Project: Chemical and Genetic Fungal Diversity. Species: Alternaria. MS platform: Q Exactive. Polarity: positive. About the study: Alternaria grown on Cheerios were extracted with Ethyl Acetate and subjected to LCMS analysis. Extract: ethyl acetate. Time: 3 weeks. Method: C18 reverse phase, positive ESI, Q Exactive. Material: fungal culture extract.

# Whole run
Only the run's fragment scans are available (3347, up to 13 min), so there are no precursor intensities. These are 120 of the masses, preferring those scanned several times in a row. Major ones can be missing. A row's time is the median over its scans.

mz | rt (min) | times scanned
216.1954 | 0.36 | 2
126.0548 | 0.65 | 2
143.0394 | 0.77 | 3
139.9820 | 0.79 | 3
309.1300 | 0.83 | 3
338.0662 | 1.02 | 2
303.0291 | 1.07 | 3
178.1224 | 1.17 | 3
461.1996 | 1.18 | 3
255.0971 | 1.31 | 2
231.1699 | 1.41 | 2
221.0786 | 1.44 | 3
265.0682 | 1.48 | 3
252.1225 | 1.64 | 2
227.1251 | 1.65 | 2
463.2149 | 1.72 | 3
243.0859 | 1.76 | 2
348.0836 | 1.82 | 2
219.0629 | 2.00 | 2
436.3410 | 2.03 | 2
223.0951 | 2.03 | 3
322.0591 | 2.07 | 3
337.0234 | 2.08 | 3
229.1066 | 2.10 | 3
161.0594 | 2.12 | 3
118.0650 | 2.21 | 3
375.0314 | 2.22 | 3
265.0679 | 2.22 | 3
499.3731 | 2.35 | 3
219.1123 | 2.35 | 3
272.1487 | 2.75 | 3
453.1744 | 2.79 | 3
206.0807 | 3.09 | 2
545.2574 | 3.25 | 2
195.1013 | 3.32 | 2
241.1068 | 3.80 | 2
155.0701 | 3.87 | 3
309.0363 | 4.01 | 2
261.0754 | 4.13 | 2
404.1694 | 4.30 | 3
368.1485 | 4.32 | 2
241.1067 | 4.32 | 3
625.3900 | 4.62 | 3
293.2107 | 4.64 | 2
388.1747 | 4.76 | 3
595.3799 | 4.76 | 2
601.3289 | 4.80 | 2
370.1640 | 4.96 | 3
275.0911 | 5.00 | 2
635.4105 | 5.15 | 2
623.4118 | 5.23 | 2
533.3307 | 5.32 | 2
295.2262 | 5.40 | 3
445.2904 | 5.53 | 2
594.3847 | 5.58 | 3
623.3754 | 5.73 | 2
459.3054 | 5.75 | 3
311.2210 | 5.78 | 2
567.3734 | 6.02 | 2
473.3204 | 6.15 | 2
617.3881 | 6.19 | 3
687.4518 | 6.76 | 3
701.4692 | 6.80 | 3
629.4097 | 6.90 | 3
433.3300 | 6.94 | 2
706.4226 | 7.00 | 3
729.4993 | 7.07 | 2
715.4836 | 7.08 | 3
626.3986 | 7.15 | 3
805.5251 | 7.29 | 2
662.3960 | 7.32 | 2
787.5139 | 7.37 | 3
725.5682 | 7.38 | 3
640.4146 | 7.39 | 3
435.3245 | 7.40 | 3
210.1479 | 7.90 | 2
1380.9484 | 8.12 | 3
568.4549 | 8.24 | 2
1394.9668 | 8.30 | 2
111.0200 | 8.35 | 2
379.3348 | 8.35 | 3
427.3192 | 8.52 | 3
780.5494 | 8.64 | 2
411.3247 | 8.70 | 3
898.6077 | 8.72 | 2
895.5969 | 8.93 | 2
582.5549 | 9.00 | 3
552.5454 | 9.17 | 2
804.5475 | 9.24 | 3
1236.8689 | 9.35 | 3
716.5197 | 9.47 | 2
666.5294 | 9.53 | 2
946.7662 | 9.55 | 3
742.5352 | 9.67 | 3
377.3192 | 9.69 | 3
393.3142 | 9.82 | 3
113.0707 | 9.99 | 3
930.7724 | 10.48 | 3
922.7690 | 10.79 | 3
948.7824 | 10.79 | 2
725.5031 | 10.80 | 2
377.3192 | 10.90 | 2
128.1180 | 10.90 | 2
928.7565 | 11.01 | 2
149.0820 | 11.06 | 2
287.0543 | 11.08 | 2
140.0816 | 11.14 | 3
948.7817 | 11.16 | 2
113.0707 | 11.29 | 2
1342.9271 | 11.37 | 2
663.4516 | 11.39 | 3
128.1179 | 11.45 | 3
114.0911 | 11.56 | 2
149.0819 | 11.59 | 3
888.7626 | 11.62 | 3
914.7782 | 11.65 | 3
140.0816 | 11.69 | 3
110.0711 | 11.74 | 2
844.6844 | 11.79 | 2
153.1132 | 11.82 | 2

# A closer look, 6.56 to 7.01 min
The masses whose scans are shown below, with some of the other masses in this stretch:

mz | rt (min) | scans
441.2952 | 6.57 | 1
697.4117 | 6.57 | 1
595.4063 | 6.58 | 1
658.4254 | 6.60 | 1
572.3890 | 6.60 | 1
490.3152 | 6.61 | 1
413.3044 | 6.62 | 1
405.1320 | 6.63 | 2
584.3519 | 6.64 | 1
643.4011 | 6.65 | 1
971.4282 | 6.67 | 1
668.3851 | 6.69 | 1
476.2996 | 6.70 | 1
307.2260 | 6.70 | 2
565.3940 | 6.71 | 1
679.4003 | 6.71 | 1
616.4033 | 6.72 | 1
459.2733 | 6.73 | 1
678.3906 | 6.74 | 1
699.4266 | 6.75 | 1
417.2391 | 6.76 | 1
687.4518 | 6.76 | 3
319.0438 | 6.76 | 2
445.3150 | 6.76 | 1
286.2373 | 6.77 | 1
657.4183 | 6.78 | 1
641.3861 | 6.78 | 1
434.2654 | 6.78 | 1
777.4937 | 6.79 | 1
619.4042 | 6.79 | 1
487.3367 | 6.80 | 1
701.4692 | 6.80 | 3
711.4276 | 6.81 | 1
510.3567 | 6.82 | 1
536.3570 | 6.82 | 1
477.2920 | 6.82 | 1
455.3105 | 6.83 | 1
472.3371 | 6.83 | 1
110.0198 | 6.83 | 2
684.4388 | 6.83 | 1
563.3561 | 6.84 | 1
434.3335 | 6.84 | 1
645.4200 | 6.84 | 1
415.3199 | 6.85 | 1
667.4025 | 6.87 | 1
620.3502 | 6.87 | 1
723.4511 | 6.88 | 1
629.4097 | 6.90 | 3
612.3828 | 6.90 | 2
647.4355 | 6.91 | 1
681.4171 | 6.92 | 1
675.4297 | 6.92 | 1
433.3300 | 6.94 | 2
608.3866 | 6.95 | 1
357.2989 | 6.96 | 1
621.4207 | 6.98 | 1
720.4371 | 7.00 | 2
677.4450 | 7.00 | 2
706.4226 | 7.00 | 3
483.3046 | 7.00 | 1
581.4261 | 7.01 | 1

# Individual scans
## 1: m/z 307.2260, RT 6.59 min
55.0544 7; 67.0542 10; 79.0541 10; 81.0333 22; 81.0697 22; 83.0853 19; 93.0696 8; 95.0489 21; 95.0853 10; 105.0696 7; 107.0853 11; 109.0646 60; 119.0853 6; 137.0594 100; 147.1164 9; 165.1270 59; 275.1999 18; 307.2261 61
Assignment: The ion is C19H31O3+. Confidence 1.00.
Peaks: m/z 307.2261 C19H31O3+ (precursor); m/z 275.1999 C18H27O2+; m/z 165.1270 C11H17O+; m/z 147.1164 C11H15+; m/z 137.0594 C8H9O2+; m/z 119.0853 C9H11+; m/z 109.0646 C7H9O+; m/z 107.0853 C8H11+; m/z 105.0696 C8H9+; m/z 95.0853 C7H11+; m/z 95.0489 C6H7O+; m/z 93.0696 C7H9+; m/z 83.0853 C6H11+; m/z 81.0697 C6H9+; m/z 81.0333 C5H5O+; m/z 79.0541 C6H7+; m/z 67.0542 C5H7+; m/z 55.0544 C4H7+

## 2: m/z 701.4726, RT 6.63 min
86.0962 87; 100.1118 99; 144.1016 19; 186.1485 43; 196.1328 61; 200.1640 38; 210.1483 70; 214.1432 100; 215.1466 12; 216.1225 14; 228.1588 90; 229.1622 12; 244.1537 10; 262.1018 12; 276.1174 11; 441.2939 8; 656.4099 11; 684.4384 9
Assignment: By mass alone: 144.1016 C7H14NO2+, 100.1118 C6H14N+, 86.0962 C5H12N+. Possible markers: 86.0962 (leucine or isoleucine immonium). No formula scored well. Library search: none.

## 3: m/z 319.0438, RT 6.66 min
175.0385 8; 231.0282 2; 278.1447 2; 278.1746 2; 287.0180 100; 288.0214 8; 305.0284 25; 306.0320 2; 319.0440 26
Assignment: The ion is C15H11O8+. Confidence 1.00.
Peaks: m/z 319.0440 C15H11O8+ (precursor); m/z 305.0284 C14H9O8+; m/z 175.0385 C10H7O3+

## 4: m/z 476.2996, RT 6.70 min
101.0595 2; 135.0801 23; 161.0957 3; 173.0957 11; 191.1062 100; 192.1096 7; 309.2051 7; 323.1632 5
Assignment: [M+NH4]+ of C27H38O6, probably CCCCOCCOCC(O)COc1ccc(C(C)(C)c2ccc(OCC3CO3)cc2)cc1. Confidence 0.78.
Peaks: m/z 309.2051 C18H29O4+ (*C(C)(C)c1ccc(OCC(O)COCCOCCCC)cc1); m/z 191.1062 C12H15O2+ (*C(C)(C)c1ccc(OCC2CO2)cc1); m/z 173.0957 C12H13O+; m/z 135.0801 C9H11O+
Possible structures for C27H38O6 [M+NH4]+ (probability): CCCCOCCOCC(O)COc1ccc(C(C)(C)c2ccc(OCC3CO3)cc2)cc1: 0.78; something else: 0.22

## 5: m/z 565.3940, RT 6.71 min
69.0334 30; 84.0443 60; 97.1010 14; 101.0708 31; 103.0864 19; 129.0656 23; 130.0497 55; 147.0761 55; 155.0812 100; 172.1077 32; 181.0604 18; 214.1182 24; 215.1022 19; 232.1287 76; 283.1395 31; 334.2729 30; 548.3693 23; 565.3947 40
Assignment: Best ion formula, uncertain: C30H53N4O6+. Confidence 0.83. Class: Carboxylic acids and derivatives.
Peaks: m/z 565.3947 C30H53N4O6+ (precursor); m/z 548.3693 C30H50N3O6+; m/z 334.2729 C21H36NO2+; m/z 283.1395 C12H19N4O4+; m/z 232.1287 C9H18N3O4+; m/z 215.1022 C9H15N2O4+; m/z 214.1182 C9H16N3O3+; m/z 181.0604 C8H9N2O3+; m/z 172.1077 C7H14N3O2+; m/z 155.0812 C7H11N2O2+; m/z 147.0761 C5H11N2O3+; m/z 130.0497 C5H8NO3+; m/z 129.0656 C5H9N2O2+; m/z 103.0864 C4H11N2O+; m/z 101.0708 C4H9N2O+; m/z 97.1010 C7H13+; m/z 84.0443 C4H6NO+; m/z 69.0334 C4H5O+

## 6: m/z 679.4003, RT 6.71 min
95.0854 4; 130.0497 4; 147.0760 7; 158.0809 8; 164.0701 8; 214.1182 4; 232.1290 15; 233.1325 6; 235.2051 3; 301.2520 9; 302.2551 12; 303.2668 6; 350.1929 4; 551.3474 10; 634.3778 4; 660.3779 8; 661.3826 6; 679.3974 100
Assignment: Losses from the precursor: CH3NO to 634.3778. By mass alone: 158.0809 C7H12NO3+, 147.0760 C5H11N2O3+, 130.0497 C5H8NO3+, 95.0854 C7H11+. No formula scored well. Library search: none.

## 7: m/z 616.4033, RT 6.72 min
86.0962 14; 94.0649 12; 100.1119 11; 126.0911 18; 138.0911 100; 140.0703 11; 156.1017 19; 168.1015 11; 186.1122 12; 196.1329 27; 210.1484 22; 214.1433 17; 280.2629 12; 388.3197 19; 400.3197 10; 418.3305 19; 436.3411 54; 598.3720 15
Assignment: Likely formula C32H57NO10 ([M+H]+, ion C32H58NO10+). Confidence 0.81.
Peaks: m/z 598.3720 C32H54O10+•; m/z 436.3411 C26H46NO4+; m/z 418.3305 C26H44NO3+; m/z 388.3197 C25H42NO2+; m/z 280.2629 C18H34NO+; m/z 214.1433 C11H20NO3+; m/z 210.1484 C12H20NO2+; m/z 196.1329 C11H18NO2+; m/z 186.1122 C9H16NO3+; m/z 168.1015 C9H14NO2+; m/z 156.1017 C8H14NO2+; m/z 140.0703 C7H10NO2+; m/z 138.0911 C8H12NO+; m/z 126.0911 C7H12NO+; m/z 100.1119 C6H14N+; m/z 94.0649 C6H8N+; m/z 86.0962 C5H12N+

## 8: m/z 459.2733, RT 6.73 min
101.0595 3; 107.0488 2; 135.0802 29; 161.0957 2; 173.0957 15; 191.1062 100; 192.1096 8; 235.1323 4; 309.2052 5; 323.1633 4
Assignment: Appears at about the same time as scan 4, and together they fit one molecule, C27H38O6, as [M+NH4]+ there and [M+H]+ here. [M+H]+ of C27H38O6, probably CCCCOCCOCC(O)COc1ccc(C(C)(C)c2ccc(OCC3CO3)cc2)cc1. Confidence 0.71. Class: Benzene and substituted derivatives.
Peaks: m/z 309.2052 C18H29O4+ (*C(C)(C)c1ccc(OCC(O)COCCOCCCC)cc1); m/z 191.1062 C12H15O2+ (*C(C)(C)c1ccc(OCC2CO2)cc1); m/z 173.0957 C12H13O+; m/z 135.0802 C9H11O+
Possible structures for C27H38O6 [M+H]+ (probability): CCCCOCCOCC(O)COc1ccc(C(C)(C)c2ccc(OCC3CO3)cc2)cc1: 0.71; something else: 0.29

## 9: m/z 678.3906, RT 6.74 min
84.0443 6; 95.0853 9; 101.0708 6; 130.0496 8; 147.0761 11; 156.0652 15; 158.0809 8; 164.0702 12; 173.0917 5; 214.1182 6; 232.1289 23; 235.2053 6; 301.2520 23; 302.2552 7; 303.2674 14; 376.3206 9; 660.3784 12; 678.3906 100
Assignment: Losses from the precursor: H2O to 660.3784. By mass alone: 173.0917 C7H13N2O3+, 158.0809 C7H12NO3+, 156.0652 C7H10NO3+, 147.0761 C5H11N2O3+, 130.0496 C5H8NO3+, 101.0708 C4H9N2O+, 95.0853 C7H11+, 84.0443 C4H6NO+. Possible markers: 84.0443 (glutamate or glutamine fragment). Ranked ion formulas (unconfirmed): C30H56N5O12+, score 0.12. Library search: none.

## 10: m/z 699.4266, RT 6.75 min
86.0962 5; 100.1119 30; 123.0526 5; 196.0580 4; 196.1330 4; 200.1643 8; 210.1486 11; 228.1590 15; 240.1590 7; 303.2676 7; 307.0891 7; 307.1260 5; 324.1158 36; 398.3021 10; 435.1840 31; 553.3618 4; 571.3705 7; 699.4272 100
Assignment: Best ion formula, uncertain: C36H60N4NaO8+. Another ion of the same compound would help confirm this. Confidence 0.62.
Peaks: m/z 699.4272 C36H60N4NaO8+ (precursor); m/z 435.1840 C18H28N4NaO7+; m/z 324.1158 C12H19N3NaO6+; m/z 307.1260 C13H20N2NaO5+; m/z 303.2676 C21H35O+; m/z 240.1590 C13H22NO3+; m/z 228.1590 C12H22NO3+; m/z 210.1486 C12H20NO2+; m/z 200.1643 C11H22NO2+; m/z 196.1330 C11H18NO2+; m/z 196.0580 C7H11NNaO4+; m/z 123.0526 C4H8N2NaO+; m/z 100.1119 C6H14N+; m/z 86.0962 C5H12N+

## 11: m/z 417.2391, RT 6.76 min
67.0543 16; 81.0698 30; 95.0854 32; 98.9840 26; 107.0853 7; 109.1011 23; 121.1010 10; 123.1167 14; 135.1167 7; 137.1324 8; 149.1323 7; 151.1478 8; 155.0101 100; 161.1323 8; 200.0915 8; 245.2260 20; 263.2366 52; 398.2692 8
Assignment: Best ion formula, uncertain: C21H38O6P+. Confidence 0.64.
Peaks: m/z 263.2366 C18H31O+; m/z 245.2260 C18H29+; m/z 161.1323 C12H17+; m/z 155.0101 C3H8O5P+; m/z 151.1478 C11H19+; m/z 149.1323 C11H17+; m/z 137.1324 C10H17+; m/z 135.1167 C10H15+; m/z 123.1167 C9H15+; m/z 121.1010 C9H13+; m/z 109.1011 C8H13+; m/z 107.0853 C8H11+; m/z 98.9840 H4O4P+; m/z 95.0854 C7H11+; m/z 81.0698 C6H9+; m/z 67.0543 C5H7+
Possible structures for C21H37O6P [M+H]+ (probability): CPA(18:2(9Z,12Z)/0:0), CCCCCC=CCC=CCCCCCCCC(=O)OCC1COP(=O)(O)O1: 0.43; something else: 0.57

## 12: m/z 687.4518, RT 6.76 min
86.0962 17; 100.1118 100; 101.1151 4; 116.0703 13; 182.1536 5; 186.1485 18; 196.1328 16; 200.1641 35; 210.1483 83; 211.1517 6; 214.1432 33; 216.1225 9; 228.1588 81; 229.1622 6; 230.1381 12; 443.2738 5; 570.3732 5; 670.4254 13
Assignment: Tentatively CCC(C)C1C(=O)OC(C(C)C)C(=O)N(C)C(C(C)CC)C(=O)OC(C(C)C)C(=O)N(C)C(C(C)O)C(=O)OC(C(C)C)C(=O)N1C or a related isomer (C34H59N3O10, [M+NH4]+). Confidence 0.52. Class: Peptidomimetics.
Peaks: m/z 670.4254 C34H60N3O10+; m/z 570.3732 C29H52N3O8+; m/z 443.2738 C22H39N2O7+; m/z 230.1381 C11H20NO4+; m/z 228.1588 C12H22NO3+; m/z 216.1225 C10H18NO4+; m/z 214.1432 C11H20NO3+; m/z 210.1483 C12H20NO2+; m/z 200.1641 C11H22NO2+; m/z 196.1328 C11H18NO2+; m/z 186.1485 C10H20NO2+; m/z 182.1536 C11H20NO+; m/z 116.0703 C5H10NO2+; m/z 100.1118 C6H14N+; m/z 86.0962 C5H12N+
Possible structures for C34H59N3O10 [M+NH4]+ (probability): CCC(C)C1C(=O)OC(C(C)C)C(=O)N(C)C(C(C)CC)C(=O)OC(C(C)C)C(=O)N(C)C(C(C)O)C(=O)OC(C(C)C)C(=O)N1C: 0.19; something else: 0.81

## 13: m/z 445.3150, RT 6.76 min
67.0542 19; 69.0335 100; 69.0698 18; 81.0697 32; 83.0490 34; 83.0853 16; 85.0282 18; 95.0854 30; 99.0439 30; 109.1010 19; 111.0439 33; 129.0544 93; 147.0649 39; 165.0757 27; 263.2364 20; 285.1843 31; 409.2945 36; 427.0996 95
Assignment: Tentatively the lipid FA 18:2 ester of mannitol (C24H44O7, [M+H]+). Confidence 0.51.
Peaks: m/z 409.2945 C24H41O5+; m/z 263.2364 C18H31O+; m/z 165.0757 C6H13O5+; m/z 147.0649 C6H11O4+; m/z 129.0544 C6H9O3+; m/z 111.0439 C6H7O2+; m/z 109.1010 C8H13+; m/z 99.0439 C5H7O2+; m/z 95.0854 C7H11+; m/z 85.0282 C4H5O2+; m/z 83.0853 C6H11+; m/z 83.0490 C5H7O+; m/z 81.0697 C6H9+; m/z 69.0698 C5H9+; m/z 69.0335 C4H5O+; m/z 67.0542 C5H7+

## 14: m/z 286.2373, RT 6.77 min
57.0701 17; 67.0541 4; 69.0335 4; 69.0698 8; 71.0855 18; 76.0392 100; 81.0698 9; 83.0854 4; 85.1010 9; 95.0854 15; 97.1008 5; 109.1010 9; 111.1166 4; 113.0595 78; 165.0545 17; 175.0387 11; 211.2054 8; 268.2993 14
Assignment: C16H31NO3, [M+H]+: Gly-C14:0 or an isomer (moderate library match). CCCCCCCCCCCCCC(=O)NCC(=O)O Branching and double-bond position are not determined by this spectrum. Compound class: Carboxylic acids and derivatives.
Peaks: m/z 111.1166 C8H15+; m/z 109.1010 C8H13+; m/z 97.1008 C7H13+; m/z 95.0854 C7H11+; m/z 85.1010 C6H13+; m/z 83.0854 C6H11+; m/z 81.0698 C6H9+; m/z 76.0392 C2H6NO2+; m/z 71.0855 C5H11+; m/z 69.0698 C5H9+; m/z 67.0541 C5H7+; m/z 57.0701 C4H9+

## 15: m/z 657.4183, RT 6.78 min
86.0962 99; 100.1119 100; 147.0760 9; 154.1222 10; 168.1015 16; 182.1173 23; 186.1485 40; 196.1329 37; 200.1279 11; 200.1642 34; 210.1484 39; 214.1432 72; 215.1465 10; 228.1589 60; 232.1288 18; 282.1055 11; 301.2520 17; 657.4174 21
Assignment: By mass alone: 154.1222 C9H16NO+, 147.0760 C5H11N2O3+, 100.1119 C6H14N+, 86.0962 C5H12N+. Possible markers: 86.0962 (leucine or isoleucine immonium). Ranked ion formulas (unconfirmed): C34H58N4NaO7+, score 0.08. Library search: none.

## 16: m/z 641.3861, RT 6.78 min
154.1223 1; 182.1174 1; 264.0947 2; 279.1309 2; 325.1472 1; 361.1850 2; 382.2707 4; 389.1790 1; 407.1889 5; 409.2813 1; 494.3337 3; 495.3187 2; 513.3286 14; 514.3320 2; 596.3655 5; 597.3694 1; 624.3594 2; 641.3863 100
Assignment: Likely formula C33H54N4O7 ([M+Na]+, ion C33H54N4NaO7+). Confidence 0.98.
Peaks: m/z 641.3863 C33H54N4NaO7+ (precursor); m/z 624.3594 C33H51N3NaO7+; m/z 596.3655 C32H51N3NaO6+; m/z 494.3337 C28H45N3NaO3+; m/z 407.1889 C17H28N4NaO6+; m/z 389.1790 C17H26N4NaO5+; m/z 325.1472 C12H22N4NaO5+; m/z 279.1309 C12H20N2NaO4+; m/z 264.0947 C10H15N3NaO4+; m/z 182.1174 C10H16NO2+; m/z 154.1223 C9H16NO+

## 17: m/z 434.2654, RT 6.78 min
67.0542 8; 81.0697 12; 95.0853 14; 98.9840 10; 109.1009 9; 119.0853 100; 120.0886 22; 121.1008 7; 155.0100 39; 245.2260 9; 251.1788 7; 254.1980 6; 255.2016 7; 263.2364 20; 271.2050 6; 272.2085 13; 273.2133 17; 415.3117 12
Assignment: The ion is C26H37NNaO3+. Another ion of the same compound would help confirm this. Confidence 0.91.
Peaks: m/z 271.2050 C19H27O+; m/z 263.2364 C18H31O+; m/z 251.1788 C19H23+; m/z 245.2260 C18H29+; m/z 121.1008 C9H13+; m/z 119.0853 C9H11+; m/z 109.1009 C8H13+; m/z 95.0853 C7H11+; m/z 81.0697 C6H9+; m/z 67.0542 C5H7+

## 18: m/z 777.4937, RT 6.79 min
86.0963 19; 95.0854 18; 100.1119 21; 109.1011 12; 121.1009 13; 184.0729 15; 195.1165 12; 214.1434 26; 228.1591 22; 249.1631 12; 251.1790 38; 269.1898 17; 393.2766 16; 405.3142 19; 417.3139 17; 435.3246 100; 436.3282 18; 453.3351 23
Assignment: By mass alone: 121.1009 C9H13+, 109.1011 C8H13+, 100.1119 C6H14N+, 95.0854 C7H11+, 86.0963 C5H12N+. No formula scored well. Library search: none.

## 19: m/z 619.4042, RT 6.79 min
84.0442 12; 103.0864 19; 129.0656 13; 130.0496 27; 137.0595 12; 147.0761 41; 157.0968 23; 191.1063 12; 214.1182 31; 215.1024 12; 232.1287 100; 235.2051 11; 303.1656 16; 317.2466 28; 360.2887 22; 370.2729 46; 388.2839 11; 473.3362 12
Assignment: Comes out with scan 16, and together they fit one molecule, C33H54N4O7, as [M+Na]+ there and [M+H]+ here. The ion is then C33H55N4O7+.
Peaks: m/z 473.3362 C28H45N2O4+; m/z 388.2839 C24H38NO3+; m/z 370.2729 C24H36NO2+; m/z 360.2887 C23H38NO2+; m/z 317.2466 C21H33O2+; m/z 303.1656 C12H23N4O5+; m/z 235.2051 C16H27O+; m/z 232.1287 C9H18N3O4+; m/z 215.1024 C9H15N2O4+; m/z 214.1182 C9H16N3O3+; m/z 191.1063 C12H15O2+; m/z 157.0968 C7H13N2O2+; m/z 147.0761 C5H11N2O3+; m/z 137.0595 C8H9O2+; m/z 130.0496 C5H8NO3+; m/z 129.0656 C5H9N2O2+; m/z 103.0864 C4H11N2O+; m/z 84.0442 C4H6NO+

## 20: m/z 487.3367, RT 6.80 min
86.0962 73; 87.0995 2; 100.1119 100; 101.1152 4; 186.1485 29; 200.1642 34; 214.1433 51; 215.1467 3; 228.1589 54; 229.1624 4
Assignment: Best ion formula, uncertain: C25H47N2O7+. Confidence 0.87. Class: Peptidomimetics.
Peaks: m/z 228.1589 C12H22NO3+; m/z 214.1433 C11H20NO3+; m/z 200.1642 C11H22NO2+; m/z 186.1485 C10H20NO2+; m/z 100.1119 C6H14N+; m/z 86.0962 C5H12N+

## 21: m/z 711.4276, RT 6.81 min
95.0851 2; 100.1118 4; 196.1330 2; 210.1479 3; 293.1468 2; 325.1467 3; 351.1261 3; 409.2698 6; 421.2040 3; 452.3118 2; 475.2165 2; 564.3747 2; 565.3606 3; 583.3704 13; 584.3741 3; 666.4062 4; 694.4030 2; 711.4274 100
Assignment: Losses from the precursor: NH3 to 694.4030, CH3NO to 666.4062. By mass alone: 100.1118 C6H14N+, 95.0851 C7H11+. Ranked ion formulas (unconfirmed): C37H60N4NaO8+, score 0.17. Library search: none.

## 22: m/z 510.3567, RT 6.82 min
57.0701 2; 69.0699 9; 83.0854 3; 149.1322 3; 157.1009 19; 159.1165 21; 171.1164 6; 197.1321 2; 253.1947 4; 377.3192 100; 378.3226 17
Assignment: Best ion formula, uncertain: C32H48NO4+. Confidence 0.88.
Peaks: m/z 377.3192 C28H41+; m/z 171.1164 C13H15+; m/z 159.1165 C12H15+; m/z 157.1009 C12H13+; m/z 69.0699 C5H9+

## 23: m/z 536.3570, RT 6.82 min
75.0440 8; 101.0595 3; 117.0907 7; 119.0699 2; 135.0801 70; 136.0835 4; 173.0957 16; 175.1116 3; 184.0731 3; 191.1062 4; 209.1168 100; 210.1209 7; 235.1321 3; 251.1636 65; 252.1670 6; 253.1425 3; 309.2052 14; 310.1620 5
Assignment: Likely formula C30H46O7 ([M+NH4]+, ion C30H50NO7+). Confidence 0.97. Class: Benzene and substituted derivatives.
Peaks: m/z 309.2052 C18H29O4+; m/z 251.1636 C15H23O3+; m/z 209.1168 C12H17O3+; m/z 173.0957 C12H13O+; m/z 135.0801 C9H11O+; m/z 117.0907 C6H13O2+; m/z 75.0440 C3H7O2+

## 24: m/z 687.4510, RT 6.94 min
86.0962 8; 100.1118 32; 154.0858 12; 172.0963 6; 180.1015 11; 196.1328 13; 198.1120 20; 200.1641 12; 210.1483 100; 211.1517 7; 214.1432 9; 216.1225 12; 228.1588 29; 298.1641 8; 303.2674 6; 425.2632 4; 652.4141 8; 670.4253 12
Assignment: Tentatively CCC(C)C1C(=O)OC(C(C)C)C(=O)N(C)C(C(C)CC)C(=O)OC(C(C)C)C(=O)N(C)C(C(C)O)C(=O)OC(C(C)C)C(=O)N1C or a related isomer (C34H59N3O10, [M+NH4]+). Confidence 0.52. Class: Peptidomimetics.
Peaks: m/z 670.4253 C34H60N3O10+; m/z 652.4141 C34H58N3O9+; m/z 425.2632 C22H37N2O6+; m/z 303.2674 C21H35O+; m/z 298.1641 C15H24NO5+; m/z 228.1588 C12H22NO3+; m/z 216.1225 C10H18NO4+; m/z 214.1432 C11H20NO3+; m/z 210.1483 C12H20NO2+; m/z 200.1641 C11H22NO2+; m/z 198.1120 C10H16NO3+; m/z 196.1328 C11H18NO2+; m/z 180.1015 C10H14NO2+; m/z 172.0963 C8H14NO3+; m/z 154.0858 C8H12NO2+; m/z 100.1118 C6H14N+; m/z 86.0962 C5H12N+
Possible structures for C34H59N3O10 [M+NH4]+ (probability): CCC(C)C1C(=O)OC(C(C)C)C(=O)N(C)C(C(C)CC)C(=O)OC(C(C)C)C(=O)N(C)C(C(C)O)C(=O)OC(C(C)C)C(=O)N1C: 0.19; something else: 0.81

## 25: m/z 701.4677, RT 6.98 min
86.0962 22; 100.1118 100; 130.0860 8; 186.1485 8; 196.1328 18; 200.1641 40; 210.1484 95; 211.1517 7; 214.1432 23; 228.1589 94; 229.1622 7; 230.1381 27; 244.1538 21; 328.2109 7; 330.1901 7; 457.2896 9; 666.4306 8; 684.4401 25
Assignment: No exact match. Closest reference: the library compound, CCC(C)C1C(=O)OC(C(C)C)C(=O)N(C)C(C(C)C)C(=O)OC(C(C)C)C(=O)N(C)C(C(C)C)C(=O)OC(CC(C)C)C(=O)N1C ([M+NH4]+ 685.4746), shifted by +15.9949 (+O). So [M+NH4]+ of C35H61N3O10. The link is tentative.
Peaks: m/z 684.4401 C35H62N3O10+; m/z 457.2896 C23H41N2O7+; m/z 328.2109 C17H30NO5+; m/z 244.1538 C12H22NO4+; m/z 230.1381 C11H20NO4+; m/z 228.1589 C12H22NO3+; m/z 214.1432 C11H20NO3+; m/z 210.1484 C12H20NO2+; m/z 200.1641 C11H22NO2+; m/z 196.1328 C11H18NO2+; m/z 186.1485 C10H20NO2+; m/z 100.1118 C6H14N+; m/z 86.0962 C5H12N+

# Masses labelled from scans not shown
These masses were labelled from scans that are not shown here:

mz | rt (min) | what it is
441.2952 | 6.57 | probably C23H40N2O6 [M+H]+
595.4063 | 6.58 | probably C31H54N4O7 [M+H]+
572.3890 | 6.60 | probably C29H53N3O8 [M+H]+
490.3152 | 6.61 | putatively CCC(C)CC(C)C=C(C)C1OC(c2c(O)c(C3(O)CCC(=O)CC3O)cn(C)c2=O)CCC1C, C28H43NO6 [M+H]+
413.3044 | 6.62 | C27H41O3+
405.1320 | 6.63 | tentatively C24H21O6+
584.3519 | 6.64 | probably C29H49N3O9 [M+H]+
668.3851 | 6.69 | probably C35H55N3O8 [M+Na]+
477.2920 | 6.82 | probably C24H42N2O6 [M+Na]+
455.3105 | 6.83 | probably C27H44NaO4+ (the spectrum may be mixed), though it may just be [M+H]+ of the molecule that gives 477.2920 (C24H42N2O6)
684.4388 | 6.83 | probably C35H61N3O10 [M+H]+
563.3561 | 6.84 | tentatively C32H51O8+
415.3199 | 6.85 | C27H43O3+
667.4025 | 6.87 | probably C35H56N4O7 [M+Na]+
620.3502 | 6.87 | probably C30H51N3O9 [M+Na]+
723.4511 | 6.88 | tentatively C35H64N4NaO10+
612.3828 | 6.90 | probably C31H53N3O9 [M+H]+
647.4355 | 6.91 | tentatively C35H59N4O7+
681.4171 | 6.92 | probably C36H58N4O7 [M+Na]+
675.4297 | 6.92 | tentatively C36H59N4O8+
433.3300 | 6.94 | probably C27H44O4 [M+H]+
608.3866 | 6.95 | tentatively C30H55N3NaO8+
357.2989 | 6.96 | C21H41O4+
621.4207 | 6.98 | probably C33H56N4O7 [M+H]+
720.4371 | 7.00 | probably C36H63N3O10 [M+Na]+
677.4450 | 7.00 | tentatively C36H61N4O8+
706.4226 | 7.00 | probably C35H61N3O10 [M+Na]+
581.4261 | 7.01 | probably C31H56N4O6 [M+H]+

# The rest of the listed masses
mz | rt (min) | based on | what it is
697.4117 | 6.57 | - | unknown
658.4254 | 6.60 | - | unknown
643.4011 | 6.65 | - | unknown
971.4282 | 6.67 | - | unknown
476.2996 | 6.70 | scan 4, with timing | probably [M+NH4]+ of the molecule that gives 459.2733 (C27H38O6), usually a lab contaminant
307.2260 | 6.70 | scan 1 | C19H31O3+
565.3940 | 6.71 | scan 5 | tentatively C30H53N4O6+
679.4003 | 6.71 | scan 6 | unknown
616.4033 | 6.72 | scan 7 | probably C32H57NO10 [M+H]+
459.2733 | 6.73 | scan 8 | likely CCCCOCCOCC(O)COc1ccc(C(C)(C)c2ccc(OCC3CO3)cc2)cc1, C27H38O6 [M+H]+, usually a lab contaminant
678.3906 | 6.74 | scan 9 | unknown
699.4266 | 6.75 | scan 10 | tentatively C36H60N4NaO8+
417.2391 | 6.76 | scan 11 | tentatively C21H38O6P+
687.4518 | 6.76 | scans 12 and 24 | tentatively CCC(C)C1C(=O)OC(C(C)C)C(=O)N(C)C(C(C)CC)C(=O)OC(C(C)C)C(=O)N(C)C(C(C)O)C(=O)OC(C(C)C)C(=O)N1C or an isomer, C34H59N3O10 [M+NH4]+
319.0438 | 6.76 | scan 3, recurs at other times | C15H11O8+ (perhaps background, or a peak's tail)
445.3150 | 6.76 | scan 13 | tentatively FA 18:2 ester of mannitol, C24H44O7 [M+H]+
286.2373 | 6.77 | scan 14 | tentatively Gly-C14:0 or an isomer, C16H31NO3 [M+H]+
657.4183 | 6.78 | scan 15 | unknown
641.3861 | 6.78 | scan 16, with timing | probably [M+Na]+ of the molecule that gives 619.4042 (C33H54N4O7)
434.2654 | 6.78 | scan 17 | probably C26H37NNaO3+
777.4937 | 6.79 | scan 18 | unknown
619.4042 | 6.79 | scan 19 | probably C33H54N4O7 [M+H]+
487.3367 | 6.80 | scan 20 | tentatively C25H47N2O7+
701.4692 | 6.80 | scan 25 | probably C35H61N3O10 [M+NH4]+
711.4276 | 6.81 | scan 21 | unknown
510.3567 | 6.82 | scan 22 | tentatively C32H48NO4+
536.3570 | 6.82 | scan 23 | probably C30H46O7 [M+NH4]+
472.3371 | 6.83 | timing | probably [M+NH4]+ of the molecule that gives 477.2920 (C24H42N2O6)
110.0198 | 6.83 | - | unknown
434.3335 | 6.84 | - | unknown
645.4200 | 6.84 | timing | probably [M+H]+ of the molecule that gives 667.4025 (C35H56N4O7)
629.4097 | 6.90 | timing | probably [M+NH4]+ of the molecule that gives 612.3828 (C31H53N3O9)
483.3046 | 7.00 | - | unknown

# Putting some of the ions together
- At 6.73 min, 2 masses probably come from one molecule, likely CCCCOCCOCC(O)COc1ccc(C(C)(C)c2ccc(OCC3CO3)cc2)cc1 (C27H38O6), usually a lab contaminant: 459.2733 [M+H]+ and 476.2996 [M+NH4]+.
- At 6.79 min, 2 masses probably come from one molecule, C33H54N4O7: 619.4042 [M+H]+ and 641.3861 [M+Na]+.
- At 6.82 min, 2 masses probably come from one molecule, C24H42N2O6: 477.2920 [M+Na]+ and 472.3371 [M+NH4]+.
- At 6.87 min, 2 masses probably come from one molecule, C35H56N4O7: 667.4025 [M+Na]+ and 645.4200 [M+H]+.
- At 6.90 min, 2 masses probably come from one molecule, C31H53N3O9: 612.3828 [M+H]+ and 629.4097 [M+NH4]+.